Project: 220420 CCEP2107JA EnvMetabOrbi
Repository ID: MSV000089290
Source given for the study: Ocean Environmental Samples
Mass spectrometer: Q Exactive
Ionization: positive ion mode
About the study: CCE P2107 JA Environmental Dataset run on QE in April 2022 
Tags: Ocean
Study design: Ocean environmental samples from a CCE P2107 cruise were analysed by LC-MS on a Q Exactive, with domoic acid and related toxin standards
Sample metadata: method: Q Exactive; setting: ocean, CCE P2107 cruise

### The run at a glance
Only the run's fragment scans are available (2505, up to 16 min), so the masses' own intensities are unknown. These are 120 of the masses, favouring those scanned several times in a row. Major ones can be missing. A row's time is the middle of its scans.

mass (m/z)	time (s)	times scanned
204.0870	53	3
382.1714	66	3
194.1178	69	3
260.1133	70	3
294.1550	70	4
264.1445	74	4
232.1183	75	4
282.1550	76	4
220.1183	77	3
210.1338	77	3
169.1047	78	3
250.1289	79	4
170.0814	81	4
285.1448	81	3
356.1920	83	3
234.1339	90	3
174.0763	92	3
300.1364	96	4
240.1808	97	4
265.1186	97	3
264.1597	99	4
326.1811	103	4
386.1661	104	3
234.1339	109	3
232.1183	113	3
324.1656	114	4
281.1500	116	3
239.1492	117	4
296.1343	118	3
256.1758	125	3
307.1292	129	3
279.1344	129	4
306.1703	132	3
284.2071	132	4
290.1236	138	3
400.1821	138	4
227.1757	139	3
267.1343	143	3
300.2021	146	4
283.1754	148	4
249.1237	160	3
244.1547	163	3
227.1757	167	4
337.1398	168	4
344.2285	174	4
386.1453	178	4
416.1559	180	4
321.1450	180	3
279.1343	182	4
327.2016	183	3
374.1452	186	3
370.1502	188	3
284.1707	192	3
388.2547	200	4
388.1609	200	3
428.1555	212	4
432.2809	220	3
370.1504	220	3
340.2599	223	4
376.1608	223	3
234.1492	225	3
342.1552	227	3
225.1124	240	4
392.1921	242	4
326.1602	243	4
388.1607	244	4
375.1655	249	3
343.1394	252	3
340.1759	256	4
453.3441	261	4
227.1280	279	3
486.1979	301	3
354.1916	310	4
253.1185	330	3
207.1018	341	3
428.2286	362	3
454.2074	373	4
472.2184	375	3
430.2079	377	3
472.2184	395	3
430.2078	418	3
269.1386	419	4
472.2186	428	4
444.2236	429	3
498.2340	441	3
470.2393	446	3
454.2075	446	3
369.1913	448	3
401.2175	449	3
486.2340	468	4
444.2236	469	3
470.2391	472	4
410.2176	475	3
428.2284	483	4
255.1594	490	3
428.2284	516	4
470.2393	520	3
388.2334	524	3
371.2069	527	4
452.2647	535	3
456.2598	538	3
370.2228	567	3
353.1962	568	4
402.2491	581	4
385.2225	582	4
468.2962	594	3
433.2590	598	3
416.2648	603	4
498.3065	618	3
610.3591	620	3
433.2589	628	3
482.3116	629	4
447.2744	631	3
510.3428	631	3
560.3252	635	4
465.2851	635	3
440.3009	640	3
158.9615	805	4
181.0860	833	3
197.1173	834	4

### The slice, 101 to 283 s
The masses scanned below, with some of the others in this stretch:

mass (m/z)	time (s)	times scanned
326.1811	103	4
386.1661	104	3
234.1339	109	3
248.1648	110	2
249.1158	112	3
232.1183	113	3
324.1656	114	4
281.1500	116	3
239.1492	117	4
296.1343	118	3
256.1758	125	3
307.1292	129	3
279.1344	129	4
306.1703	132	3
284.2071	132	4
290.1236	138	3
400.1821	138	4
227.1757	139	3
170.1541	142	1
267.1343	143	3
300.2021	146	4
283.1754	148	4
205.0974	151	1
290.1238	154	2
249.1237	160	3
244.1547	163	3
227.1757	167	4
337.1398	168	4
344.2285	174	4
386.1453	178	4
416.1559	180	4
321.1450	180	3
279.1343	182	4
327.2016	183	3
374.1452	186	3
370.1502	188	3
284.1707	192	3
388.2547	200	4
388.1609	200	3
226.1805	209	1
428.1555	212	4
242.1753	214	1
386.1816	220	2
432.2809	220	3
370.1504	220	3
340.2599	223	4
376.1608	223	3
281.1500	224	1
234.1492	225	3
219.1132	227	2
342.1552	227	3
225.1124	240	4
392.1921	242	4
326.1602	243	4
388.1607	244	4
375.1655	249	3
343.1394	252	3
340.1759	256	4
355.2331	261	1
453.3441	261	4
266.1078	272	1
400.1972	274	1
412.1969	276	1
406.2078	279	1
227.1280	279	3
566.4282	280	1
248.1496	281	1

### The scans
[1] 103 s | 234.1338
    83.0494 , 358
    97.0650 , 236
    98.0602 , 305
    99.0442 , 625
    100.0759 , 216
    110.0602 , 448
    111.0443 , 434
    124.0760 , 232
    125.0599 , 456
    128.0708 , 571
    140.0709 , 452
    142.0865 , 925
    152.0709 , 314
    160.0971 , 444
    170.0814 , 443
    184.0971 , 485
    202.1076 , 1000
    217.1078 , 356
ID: [M+H]+ of C10H19NO5; a weak lead is N-(4-hydroxy-2,5-dimethoxy-6-methyloxan-3-yl)acetamide, COC1OC(C)C(OC)C(O)C1NC(C)=O or something close to it. (p = 0.51).
Fragment ions:
  83.0494 C5H7O+
  97.0650 C6H9O+
  98.0602 C5H8NO+
  99.0442 C5H7O2+
  100.0759 C5H10NO+
  110.0602 C6H8NO+
  111.0443 C6H7O2+
  124.0760 C7H10NO+
  125.0599 C7H9O2+
  128.0708 C6H10NO2+
  140.0709 C7H10NO2+
  142.0865 C7H12NO2+ (C3H8O3 lost)
  152.0709 C8H10NO2+
  160.0971 C7H14NO3+ (C3H6O2 lost)
  170.0814 C8H12NO3+
  184.0971 C9H14NO3+
  202.1076 C9H16NO4+ (CH4O lost)
  217.1078 C10H17O5+ (NH3 lost)

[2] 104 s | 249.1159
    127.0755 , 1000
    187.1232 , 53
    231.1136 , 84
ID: Fragments with one fitting formula: 127.0755 C7H11O2+. Formula candidates: C11H21O4S+, score 0.27.

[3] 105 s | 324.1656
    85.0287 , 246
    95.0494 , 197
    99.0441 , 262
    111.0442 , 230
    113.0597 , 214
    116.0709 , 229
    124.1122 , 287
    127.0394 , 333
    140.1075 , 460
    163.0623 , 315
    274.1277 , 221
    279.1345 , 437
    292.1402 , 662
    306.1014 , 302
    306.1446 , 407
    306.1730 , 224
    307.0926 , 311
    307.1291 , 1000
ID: Mass differences fit CH4O to 292.1402. Fragments with one fitting formula: 140.1075 C8H14NO+, 124.1122 C8H14N+, 116.0709 C5H10NO2+, 113.0597 C6H9O2+, 111.0442 C6H7O2+, 99.0441 C5H7O2+, 95.0494 C6H7O+, 85.0287 C4H5O2+.

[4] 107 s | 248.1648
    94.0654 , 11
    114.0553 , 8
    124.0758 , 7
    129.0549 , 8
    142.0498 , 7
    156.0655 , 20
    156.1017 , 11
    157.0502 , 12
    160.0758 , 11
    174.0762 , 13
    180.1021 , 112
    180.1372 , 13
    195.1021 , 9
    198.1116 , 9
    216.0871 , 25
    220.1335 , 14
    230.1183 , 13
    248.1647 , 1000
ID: Ion formula probably C15H22NO2+. This scan alone may not settle the call. (p = 0.89).
Fragment ions:
  94.0654 C6H8N+
  114.0553 C5H8NO2+
  124.0758 C7H10NO+
  156.1017 C8H14NO2+ (C7H8 lost)
  160.0758 C10H10NO+ (C5H12O lost)
  180.1021 C10H14NO2+ (C5H8 lost)
  220.1335 C13H18NO2+ (C2H4 lost)
  248.1647 C15H22NO2+ precursor

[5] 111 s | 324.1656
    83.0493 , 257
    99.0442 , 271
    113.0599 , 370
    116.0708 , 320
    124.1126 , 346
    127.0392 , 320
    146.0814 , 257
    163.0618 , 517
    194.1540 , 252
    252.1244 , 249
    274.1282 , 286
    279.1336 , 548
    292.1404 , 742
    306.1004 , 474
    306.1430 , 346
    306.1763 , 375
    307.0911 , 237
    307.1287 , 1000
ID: Mass differences fit CH4O to 292.1404. Fragments with one fitting formula: 146.0814 C6H12NO3+, 124.1126 C8H14N+, 116.0708 C5H10NO2+, 113.0599 C6H9O2+, 99.0442 C5H7O2+, 83.0493 C5H7O+.

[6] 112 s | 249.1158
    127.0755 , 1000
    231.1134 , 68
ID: Fragments with one fitting formula: 127.0755 C7H11O2+. Formula candidates: C11H21O4S+, score 0.49.

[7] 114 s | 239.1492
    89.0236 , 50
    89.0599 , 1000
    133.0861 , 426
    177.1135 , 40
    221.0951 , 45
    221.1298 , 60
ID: [M+H]+ of C10H22O6; best candidate, uncertain: pentaethylene glycol, OCCOCCOCCOCCOCCO. (p = 0.52). Likely class: Organooxygen compounds.
Ranked candidates for C10H22O6 [M+H]+:
  pentaethylene glycol, OCCOCCOCCOCCOCCO: 0.52
  other: 0.48
Fragment ions:
  89.0236 C3H5O3+
  89.0599 C4H9O2+
  133.0861 C6H13O3+

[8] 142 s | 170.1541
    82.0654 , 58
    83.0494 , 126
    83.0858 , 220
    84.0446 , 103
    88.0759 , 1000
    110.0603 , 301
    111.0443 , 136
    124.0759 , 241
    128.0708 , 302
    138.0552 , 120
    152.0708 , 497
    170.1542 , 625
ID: The ion is C10H20NO+. May be an in-source fragment.

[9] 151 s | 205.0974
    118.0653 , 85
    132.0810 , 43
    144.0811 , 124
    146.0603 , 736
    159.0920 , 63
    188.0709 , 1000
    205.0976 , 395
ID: Level 2: Tryptophan | C11H12N2O2 | [M+H]+ | NC(Cc1c[nH]c2ccccc12)C(=O)O Alternative with the same formula: O=C(O)CNCc1c[nH]c2ccccc12.
Fragment ions:
  118.0653 C8H8N+ (C3H5NO2 lost)
  132.0810 C9H10N+ (C2H3NO2 lost)
  144.0811 C10H10N+ (CH3NO2 lost)
  146.0603 C9H8NO+ (C2H5NO lost)
  159.0920 C10H11N2+ (CH2O2 lost)
  188.0709 C11H10NO2+ (NH3 lost)
  205.0976 C11H13N2O2+ precursor

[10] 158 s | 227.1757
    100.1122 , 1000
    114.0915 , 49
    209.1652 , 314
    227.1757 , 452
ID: The ion is C12H23N2O2+. (p = 1.00).
Fragment ions:
  100.1122 C6H14N+
  114.0915 C6H12NO+
  209.1652 C12H21N2O+ (H2O lost)
  227.1757 C12H23N2O2+ precursor

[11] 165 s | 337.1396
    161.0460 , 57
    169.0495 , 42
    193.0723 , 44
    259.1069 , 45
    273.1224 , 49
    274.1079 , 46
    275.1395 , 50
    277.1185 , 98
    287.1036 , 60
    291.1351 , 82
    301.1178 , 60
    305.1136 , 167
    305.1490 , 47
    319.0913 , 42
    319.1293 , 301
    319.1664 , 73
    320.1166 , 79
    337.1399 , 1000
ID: The ion is C16H21N2O6+. (p = 0.99).
Fragment ions:
  169.0495 C8H9O4+
  274.1079 C15H16NO4+ (CH5NO2 lost)
  275.1395 C15H19N2O3+ (CH2O3 lost)
  277.1185 C14H17N2O4+ (C2H4O2 lost)
  287.1036 C15H15N2O4+
  291.1351 C15H19N2O4+ (CH2O2 lost)
  301.1178 C16H17N2O4+ (2 H2O lost)
  305.1136 C15H17N2O5+ (CH4O lost)
  319.1293 C16H19N2O5+ (H2O lost)
  337.1399 C16H21N2O6+ precursor

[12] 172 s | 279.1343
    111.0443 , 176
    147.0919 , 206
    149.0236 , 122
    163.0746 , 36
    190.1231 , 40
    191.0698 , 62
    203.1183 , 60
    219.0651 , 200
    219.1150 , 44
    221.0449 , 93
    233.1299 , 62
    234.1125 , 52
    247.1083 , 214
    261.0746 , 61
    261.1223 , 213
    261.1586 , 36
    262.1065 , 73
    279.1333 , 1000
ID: The ion is C14H19N2O4+. (p = 0.93).
Fragment ions:
  111.0443 C6H7O2+
  147.0919 C9H11N2+
  149.0236 C8H5O3+
  190.1231 C12H16NO+ (C2H3NO3 lost)
  191.0698 C11H11O3+ (C3H8N2O lost)
  203.1183 C12H15N2O+ (C2H4O3 lost)
  219.0651 C12H11O4+ (C2H8N2 lost)
  234.1125 C13H16NO3+ (CH3NO lost)
  247.1083 C13H15N2O3+ (CH4O lost)
  279.1333 C14H19N2O4+ precursor

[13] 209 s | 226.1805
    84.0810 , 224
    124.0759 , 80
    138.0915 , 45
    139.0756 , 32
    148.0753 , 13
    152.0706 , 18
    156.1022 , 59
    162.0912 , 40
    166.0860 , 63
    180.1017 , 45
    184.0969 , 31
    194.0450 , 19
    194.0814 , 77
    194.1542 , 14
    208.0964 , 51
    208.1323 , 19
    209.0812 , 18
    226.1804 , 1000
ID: The ion is C13H24NO2+. This scan alone may not settle the call. (p = 0.91).
Ranked candidates:
  C=CCCCCCCCC(=O)N(C)C(C)=O as [M+H]+ (in silico): 0.07
  (6,6-dimethyl-2-bicyclo[3.1.1]hept-2-enyl)methyl propanoate, CCC(=O)OCC1=CCC2CC1C2(C)C as [M+NH4]+: 0.06
  other: 0.87
Fragment ions:
  84.0810 C5H10N+
  124.0759 C7H10NO+
  138.0915 C8H12NO+ (C5H12O lost)
  139.0756 C8H11O2+ (C5H13N lost)
  156.1022 C8H14NO2+ (C5H10 lost)
  194.1542 C12H20NO+ (CH4O lost)
  226.1804 C13H24NO2+ precursor

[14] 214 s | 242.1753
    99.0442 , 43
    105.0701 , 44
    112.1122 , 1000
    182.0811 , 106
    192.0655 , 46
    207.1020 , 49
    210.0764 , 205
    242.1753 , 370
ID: Ion C13H24NO3+, likely [M+H]+ of C13H23NO3; structure open. (p = 0.85).
Fragment ions:
  99.0442 C5H7O2+
  105.0701 C8H9+
  112.1122 C7H14N+
  242.1753 C13H24NO3+ precursor

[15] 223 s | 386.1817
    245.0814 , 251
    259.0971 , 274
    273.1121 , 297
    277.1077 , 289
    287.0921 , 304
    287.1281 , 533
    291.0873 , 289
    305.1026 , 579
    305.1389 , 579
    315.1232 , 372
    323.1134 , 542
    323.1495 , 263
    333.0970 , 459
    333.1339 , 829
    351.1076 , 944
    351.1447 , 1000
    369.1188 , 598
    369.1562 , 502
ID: Ion C18H28NO8+, likely [M+NH4]+ of C18H24O8; structure open. (p = 0.98).
Fragment ions:
  259.0971 C15H15O4+
  273.1121 C16H17O4+
  277.1077 C15H17O5+
  287.0921 C16H15O5+
  287.1281 C17H19O4+
  291.0873 C15H15O6+
  305.1026 C16H17O6+
  305.1389 C17H21O5+
  315.1232 C18H19O5+
  323.1134 C16H19O7+
  323.1495 C17H23O6+ (CH5NO2 lost)
  333.1339 C18H21O6+ (2 H2O + NH3 lost)
  351.1447 C18H23O7+ (H2O + NH3 lost)

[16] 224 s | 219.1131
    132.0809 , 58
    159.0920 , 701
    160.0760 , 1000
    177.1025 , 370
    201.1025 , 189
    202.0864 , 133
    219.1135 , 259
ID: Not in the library, but it fragments like C5:0 Serotonin (CCCCC(=O)NCCc1c[nH]c2ccc(O)cc12) offset by -42.0470 = -C3H6. Ion C12H15N2O2+, neutral C12H14N2O2.
Fragment ions:
  132.0809 C9H10N+ (C3H5NO2 lost)
  159.0920 C10H11N2+ (C2H4O2 lost)
  160.0760 C10H10NO+ (C2H5NO lost)
  177.1025 C10H13N2O+ (C2H2O lost)
  201.1025 C12H13N2O+ (H2O lost)
  202.0864 C12H12NO2+ (NH3 lost)
  219.1135 C12H15N2O2+ precursor

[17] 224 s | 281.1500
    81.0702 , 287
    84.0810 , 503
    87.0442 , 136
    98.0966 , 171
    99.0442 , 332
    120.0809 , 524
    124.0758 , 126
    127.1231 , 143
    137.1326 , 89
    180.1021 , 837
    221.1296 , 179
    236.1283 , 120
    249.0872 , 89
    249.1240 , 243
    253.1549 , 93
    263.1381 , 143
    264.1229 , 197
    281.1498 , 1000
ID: Ion C14H21N2O4+, likely [M+H]+ of C14H20N2O4; structure open. (p = 0.87).
Fragment ions:
  81.0702 C6H9+
  84.0810 C5H10N+
  87.0442 C4H7O2+
  98.0966 C6H12N+
  99.0442 C5H7O2+
  120.0809 C8H10N+
  124.0758 C7H10NO+
  127.1231 C7H15N2+
  137.1326 C10H17+
  180.1021 C10H14NO2+
  221.1296 C12H17N2O2+ (C2H4O2 lost)
  236.1283 C13H18NO3+ (CH3NO lost)
  249.1240 C13H17N2O3+ (CH4O lost)
  253.1549 C13H21N2O3+ (CO lost)
  264.1229 C14H18NO4+ (NH3 lost)
  281.1498 C14H21N2O4+ precursor

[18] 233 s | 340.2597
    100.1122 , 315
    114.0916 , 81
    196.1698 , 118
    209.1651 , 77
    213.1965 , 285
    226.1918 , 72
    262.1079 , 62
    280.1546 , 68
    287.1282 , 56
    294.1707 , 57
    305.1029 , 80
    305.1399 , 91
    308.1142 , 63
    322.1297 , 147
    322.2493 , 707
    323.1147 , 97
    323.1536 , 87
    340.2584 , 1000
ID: Ion formula probably C18H34N3O3+. The call may need more than this one scan. (p = 0.73).
Ranked candidates for C18H33N3O3 [M+H]+:
  O=C1CCCCCNC(=O)CCCCCNC(=O)CCCCCN1: 0.38
  other: 0.62
Fragment ions:
  100.1122 C6H14N+
  114.0916 C6H12NO+
  196.1698 C12H22NO+
  209.1651 C12H21N2O+
  213.1965 C12H25N2O+
  226.1918 C12H24N3O+
  322.2493 C18H32N3O2+ (H2O lost)
  340.2584 C18H34N3O3+ precursor

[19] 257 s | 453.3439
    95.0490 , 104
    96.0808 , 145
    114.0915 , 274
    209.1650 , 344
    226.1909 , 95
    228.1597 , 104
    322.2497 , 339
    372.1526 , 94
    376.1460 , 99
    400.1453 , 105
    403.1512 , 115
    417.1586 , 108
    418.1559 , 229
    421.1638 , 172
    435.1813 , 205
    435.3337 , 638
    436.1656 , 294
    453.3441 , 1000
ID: The ion is C24H45N4O4+. This scan alone may not settle the call. (p = 0.98).
Fragment ions:
  95.0490 C6H7O+
  96.0808 C6H10N+
  114.0915 C6H12NO+
  209.1650 C12H21N2O+
  226.1909 C12H24N3O+
  228.1597 C12H22NO3+
  322.2497 C18H32N3O2+
  435.3337 C24H43N4O3+ (H2O lost)
  453.3441 C24H45N4O4+ precursor

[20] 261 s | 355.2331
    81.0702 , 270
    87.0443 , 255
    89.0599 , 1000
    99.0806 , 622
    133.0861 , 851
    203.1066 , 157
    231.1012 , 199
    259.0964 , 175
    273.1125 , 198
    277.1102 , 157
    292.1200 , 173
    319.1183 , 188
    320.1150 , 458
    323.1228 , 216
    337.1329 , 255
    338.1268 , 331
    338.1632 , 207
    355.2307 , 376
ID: Ion C16H35O8+, likely [M+H]+ of C16H34O8; structure open. (p = 0.90).
Fragment ions:
  81.0702 C6H9+
  87.0443 C4H7O2+
  89.0599 C4H9O2+
  99.0806 C6H11O+
  133.0861 C6H13O3+
  355.2307 C16H35O8+ precursor

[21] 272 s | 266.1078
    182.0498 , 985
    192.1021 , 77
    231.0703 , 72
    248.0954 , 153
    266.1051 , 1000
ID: Unknown.

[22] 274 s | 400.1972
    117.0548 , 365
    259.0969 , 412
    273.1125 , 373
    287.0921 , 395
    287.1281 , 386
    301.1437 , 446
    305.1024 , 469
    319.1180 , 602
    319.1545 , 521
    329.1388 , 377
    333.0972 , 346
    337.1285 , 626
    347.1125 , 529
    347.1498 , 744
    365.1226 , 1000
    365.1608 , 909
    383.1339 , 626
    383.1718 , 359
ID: Ion C19H30NO8+, likely [M+NH4]+ of C19H26O8; structure open. (p = 0.94).
Fragment ions:
  117.0548 C5H9O3+
  273.1125 C16H17O4+
  287.0921 C16H15O5+
  287.1281 C17H19O4+
  301.1437 C18H21O4+
  305.1024 C16H17O6+
  319.1180 C17H19O6+
  319.1545 C18H23O5+
  329.1388 C19H21O5+
  337.1285 C17H21O7+
  347.1498 C19H23O6+ (2 H2O + NH3 lost)
  365.1608 C19H25O7+ (H2O + NH3 lost)

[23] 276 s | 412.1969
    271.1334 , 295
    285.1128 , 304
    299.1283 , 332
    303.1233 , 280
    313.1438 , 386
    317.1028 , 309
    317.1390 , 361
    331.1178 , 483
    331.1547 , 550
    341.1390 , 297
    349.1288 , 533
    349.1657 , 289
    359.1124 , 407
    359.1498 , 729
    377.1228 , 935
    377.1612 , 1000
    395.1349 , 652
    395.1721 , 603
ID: Ion C20H30NO8+, likely [M+NH4]+ of C20H26O8; structure open. (p = 0.97).
Fragment ions:
  271.1334 C17H19O3+
  285.1128 C17H17O4+
  299.1283 C18H19O4+
  303.1233 C17H19O5+
  313.1438 C19H21O4+
  317.1028 C17H17O6+
  317.1390 C18H21O5+
  331.1178 C18H19O6+
  331.1547 C19H23O5+
  341.1390 C20H21O5+
  349.1288 C18H21O7+
  349.1657 C19H25O6+ (CH5NO2 lost)
  359.1498 C20H23O6+ (2 H2O + NH3 lost)

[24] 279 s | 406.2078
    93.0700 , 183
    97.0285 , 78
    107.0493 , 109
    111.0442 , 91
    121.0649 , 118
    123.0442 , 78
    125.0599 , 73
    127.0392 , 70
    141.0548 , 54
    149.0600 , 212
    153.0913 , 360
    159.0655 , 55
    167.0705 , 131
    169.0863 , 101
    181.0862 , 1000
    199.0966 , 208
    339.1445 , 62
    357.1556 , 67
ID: Ion formula probably C18H32NO9+. The call may need more than this one scan. (p = 0.71).
Fragment ions:
  93.0700 C7H9+
  97.0285 C5H5O2+
  107.0493 C7H7O+
  111.0442 C6H7O2+
  121.0649 C8H9O+
  123.0442 C7H7O2+
  125.0599 C7H9O2+
  127.0392 C6H7O3+
  141.0548 C7H9O3+
  149.0600 C9H9O2+
  153.0913 C9H13O2+
  159.0655 C7H11O4+
  167.0705 C9H11O3+
  169.0863 C9H13O3+
  181.0862 C10H13O3+
  199.0966 C10H15O4+
  339.1445 C17H23O7+
  357.1556 C17H25O8+

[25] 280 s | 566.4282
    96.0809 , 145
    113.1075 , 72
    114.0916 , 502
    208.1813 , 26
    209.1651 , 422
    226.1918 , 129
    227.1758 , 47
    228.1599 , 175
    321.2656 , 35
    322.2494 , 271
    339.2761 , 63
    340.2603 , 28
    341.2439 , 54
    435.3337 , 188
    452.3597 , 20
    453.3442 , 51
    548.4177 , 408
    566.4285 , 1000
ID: [M+H]+ of C30H55N5O5; best candidate, uncertain: O=C1CCCCCNC(=O)CCCCCNC(=O)CCCCCNC(=O)CCCCCNC(=O)CCCCCN1. (p = 0.58).
Ranked candidates for C30H55N5O5 [M+H]+:
  O=C1CCCCCNC(=O)CCCCCNC(=O)CCCCCNC(=O)CCCCCNC(=O)CCCCCN1: 0.58
  other: 0.42
Fragment ions:
  96.0809 C6H10N+
  113.1075 C6H13N2+
  114.0916 C6H12NO+
  208.1813 C12H22N3+
  209.1651 C12H21N2O+
  226.1918 C12H24N3O+
  227.1758 C12H23N2O2+
  228.1599 C12H22NO3+
  321.2656 C18H33N4O+
  322.2494 C18H32N3O2+
  339.2761 C18H35N4O2+
  340.2603 C18H34N3O3+
  341.2439 C18H33N2O4+
  435.3337 C24H43N4O3+
  452.3597 C24H46N5O3+
  453.3442 C24H45N4O4+
  548.4177 C30H54N5O4+ (H2O lost)
  566.4285 C30H56N5O5+ precursor

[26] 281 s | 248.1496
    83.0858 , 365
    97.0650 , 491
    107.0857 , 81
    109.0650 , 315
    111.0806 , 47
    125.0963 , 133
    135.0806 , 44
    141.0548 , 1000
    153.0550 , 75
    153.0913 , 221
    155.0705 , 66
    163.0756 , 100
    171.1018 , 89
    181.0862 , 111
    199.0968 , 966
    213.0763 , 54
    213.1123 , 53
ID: Ion C11H22NO5+, likely [M+NH4]+ of C11H18O5; structure open. (p = 0.99).
Fragment ions:
  83.0858 C6H11+
  97.0650 C6H9O+
  107.0857 C8H11+
  109.0650 C7H9O+
  111.0806 C7H11O+
  125.0963 C8H13O+
  135.0806 C9H11O+
  153.0550 C8H9O3+
  153.0913 C9H13O2+
  155.0705 C8H11O3+
  163.0756 C10H11O2+
  171.1018 C9H15O3+ (C2H7NO2 lost)
  181.0862 C10H13O3+
  199.0968 C10H15O4+
  213.1123 C11H17O4+ (H2O + NH3 lost)

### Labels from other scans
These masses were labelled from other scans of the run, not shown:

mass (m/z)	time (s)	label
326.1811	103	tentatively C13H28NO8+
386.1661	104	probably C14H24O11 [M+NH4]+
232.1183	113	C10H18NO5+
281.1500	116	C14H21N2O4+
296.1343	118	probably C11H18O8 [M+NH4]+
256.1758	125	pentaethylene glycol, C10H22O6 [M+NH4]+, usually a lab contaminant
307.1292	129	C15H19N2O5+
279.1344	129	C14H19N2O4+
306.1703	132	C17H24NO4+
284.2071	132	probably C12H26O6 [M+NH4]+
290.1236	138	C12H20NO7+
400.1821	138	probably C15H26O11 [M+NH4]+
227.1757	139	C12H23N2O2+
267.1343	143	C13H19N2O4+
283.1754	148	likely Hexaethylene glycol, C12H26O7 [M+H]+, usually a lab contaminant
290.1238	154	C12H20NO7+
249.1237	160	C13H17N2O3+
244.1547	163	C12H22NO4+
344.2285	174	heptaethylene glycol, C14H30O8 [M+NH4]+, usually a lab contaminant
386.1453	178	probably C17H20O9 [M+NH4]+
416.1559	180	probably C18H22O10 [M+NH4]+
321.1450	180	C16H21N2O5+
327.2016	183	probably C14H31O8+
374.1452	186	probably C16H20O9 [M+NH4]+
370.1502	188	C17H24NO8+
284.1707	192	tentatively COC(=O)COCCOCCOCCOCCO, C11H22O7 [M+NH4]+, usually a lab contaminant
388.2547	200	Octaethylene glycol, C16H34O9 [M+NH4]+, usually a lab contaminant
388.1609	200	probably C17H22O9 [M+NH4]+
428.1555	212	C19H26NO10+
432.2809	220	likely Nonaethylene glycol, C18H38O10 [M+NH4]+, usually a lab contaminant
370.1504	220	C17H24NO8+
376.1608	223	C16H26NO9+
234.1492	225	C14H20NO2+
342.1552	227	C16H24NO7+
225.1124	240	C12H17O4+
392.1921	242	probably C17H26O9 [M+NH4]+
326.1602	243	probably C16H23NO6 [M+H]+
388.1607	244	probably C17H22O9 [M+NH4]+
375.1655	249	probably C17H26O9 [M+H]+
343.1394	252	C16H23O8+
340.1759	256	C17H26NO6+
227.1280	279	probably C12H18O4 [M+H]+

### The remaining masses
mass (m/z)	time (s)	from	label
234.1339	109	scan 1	tentatively N-(4-hydroxy-2,5-dimethoxy-6-methyloxan-3-yl)acetamide or an isomer, C10H19NO5 [M+H]+
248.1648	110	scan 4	tentatively C15H22NO2+
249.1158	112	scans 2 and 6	unknown
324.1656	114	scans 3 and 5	unknown
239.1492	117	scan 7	tentatively pentaethylene glycol, C10H22O6 [M+H]+, usually a lab contaminant
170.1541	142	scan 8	probably C10H20NO+
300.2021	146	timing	probably [M+NH4]+ of the molecule that gives 283.1754 (likely Hexaethylene glycol), usually a lab contaminant
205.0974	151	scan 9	putatively Tryptophan or an isomer, C11H12N2O2 [M+H]+
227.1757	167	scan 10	C12H23N2O2+
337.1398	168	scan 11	C16H21N2O6+
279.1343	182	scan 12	C14H19N2O4+
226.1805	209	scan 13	probably C13H24NO2+
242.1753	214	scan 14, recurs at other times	probably C13H23NO3 [M+H]+ (perhaps background, or a peak's tail)
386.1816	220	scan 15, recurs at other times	probably C18H24O8 [M+NH4]+ (perhaps background, or a peak's tail)
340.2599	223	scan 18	tentatively C18H34N3O3+
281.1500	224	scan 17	probably C14H20N2O4 [M+H]+
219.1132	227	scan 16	C12H15N2O2+
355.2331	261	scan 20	probably C16H34O8 [M+H]+
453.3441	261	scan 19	probably C24H45N4O4+
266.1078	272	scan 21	unknown
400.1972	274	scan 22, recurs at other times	probably C19H26O8 [M+NH4]+ (perhaps background, or a peak's tail)
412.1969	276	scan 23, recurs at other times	probably C20H26O8 [M+NH4]+ (perhaps background, or a peak's tail)
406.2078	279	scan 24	tentatively C18H32NO9+
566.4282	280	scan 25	tentatively O=C1CCCCCNC(=O)CCCCCNC(=O)CCCCCNC(=O)CCCCCNC(=O)CCCCCN1, C30H55N5O5 [M+H]+, usually a lab contaminant
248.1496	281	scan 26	probably C11H18O5 [M+NH4]+

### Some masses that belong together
- At 148 s, 2 masses probably come from one molecule, likely Hexaethylene glycol (C12H26O7), usually a lab contaminant: 283.1754 [M+H]+ and 300.2021 [M+NH4]+.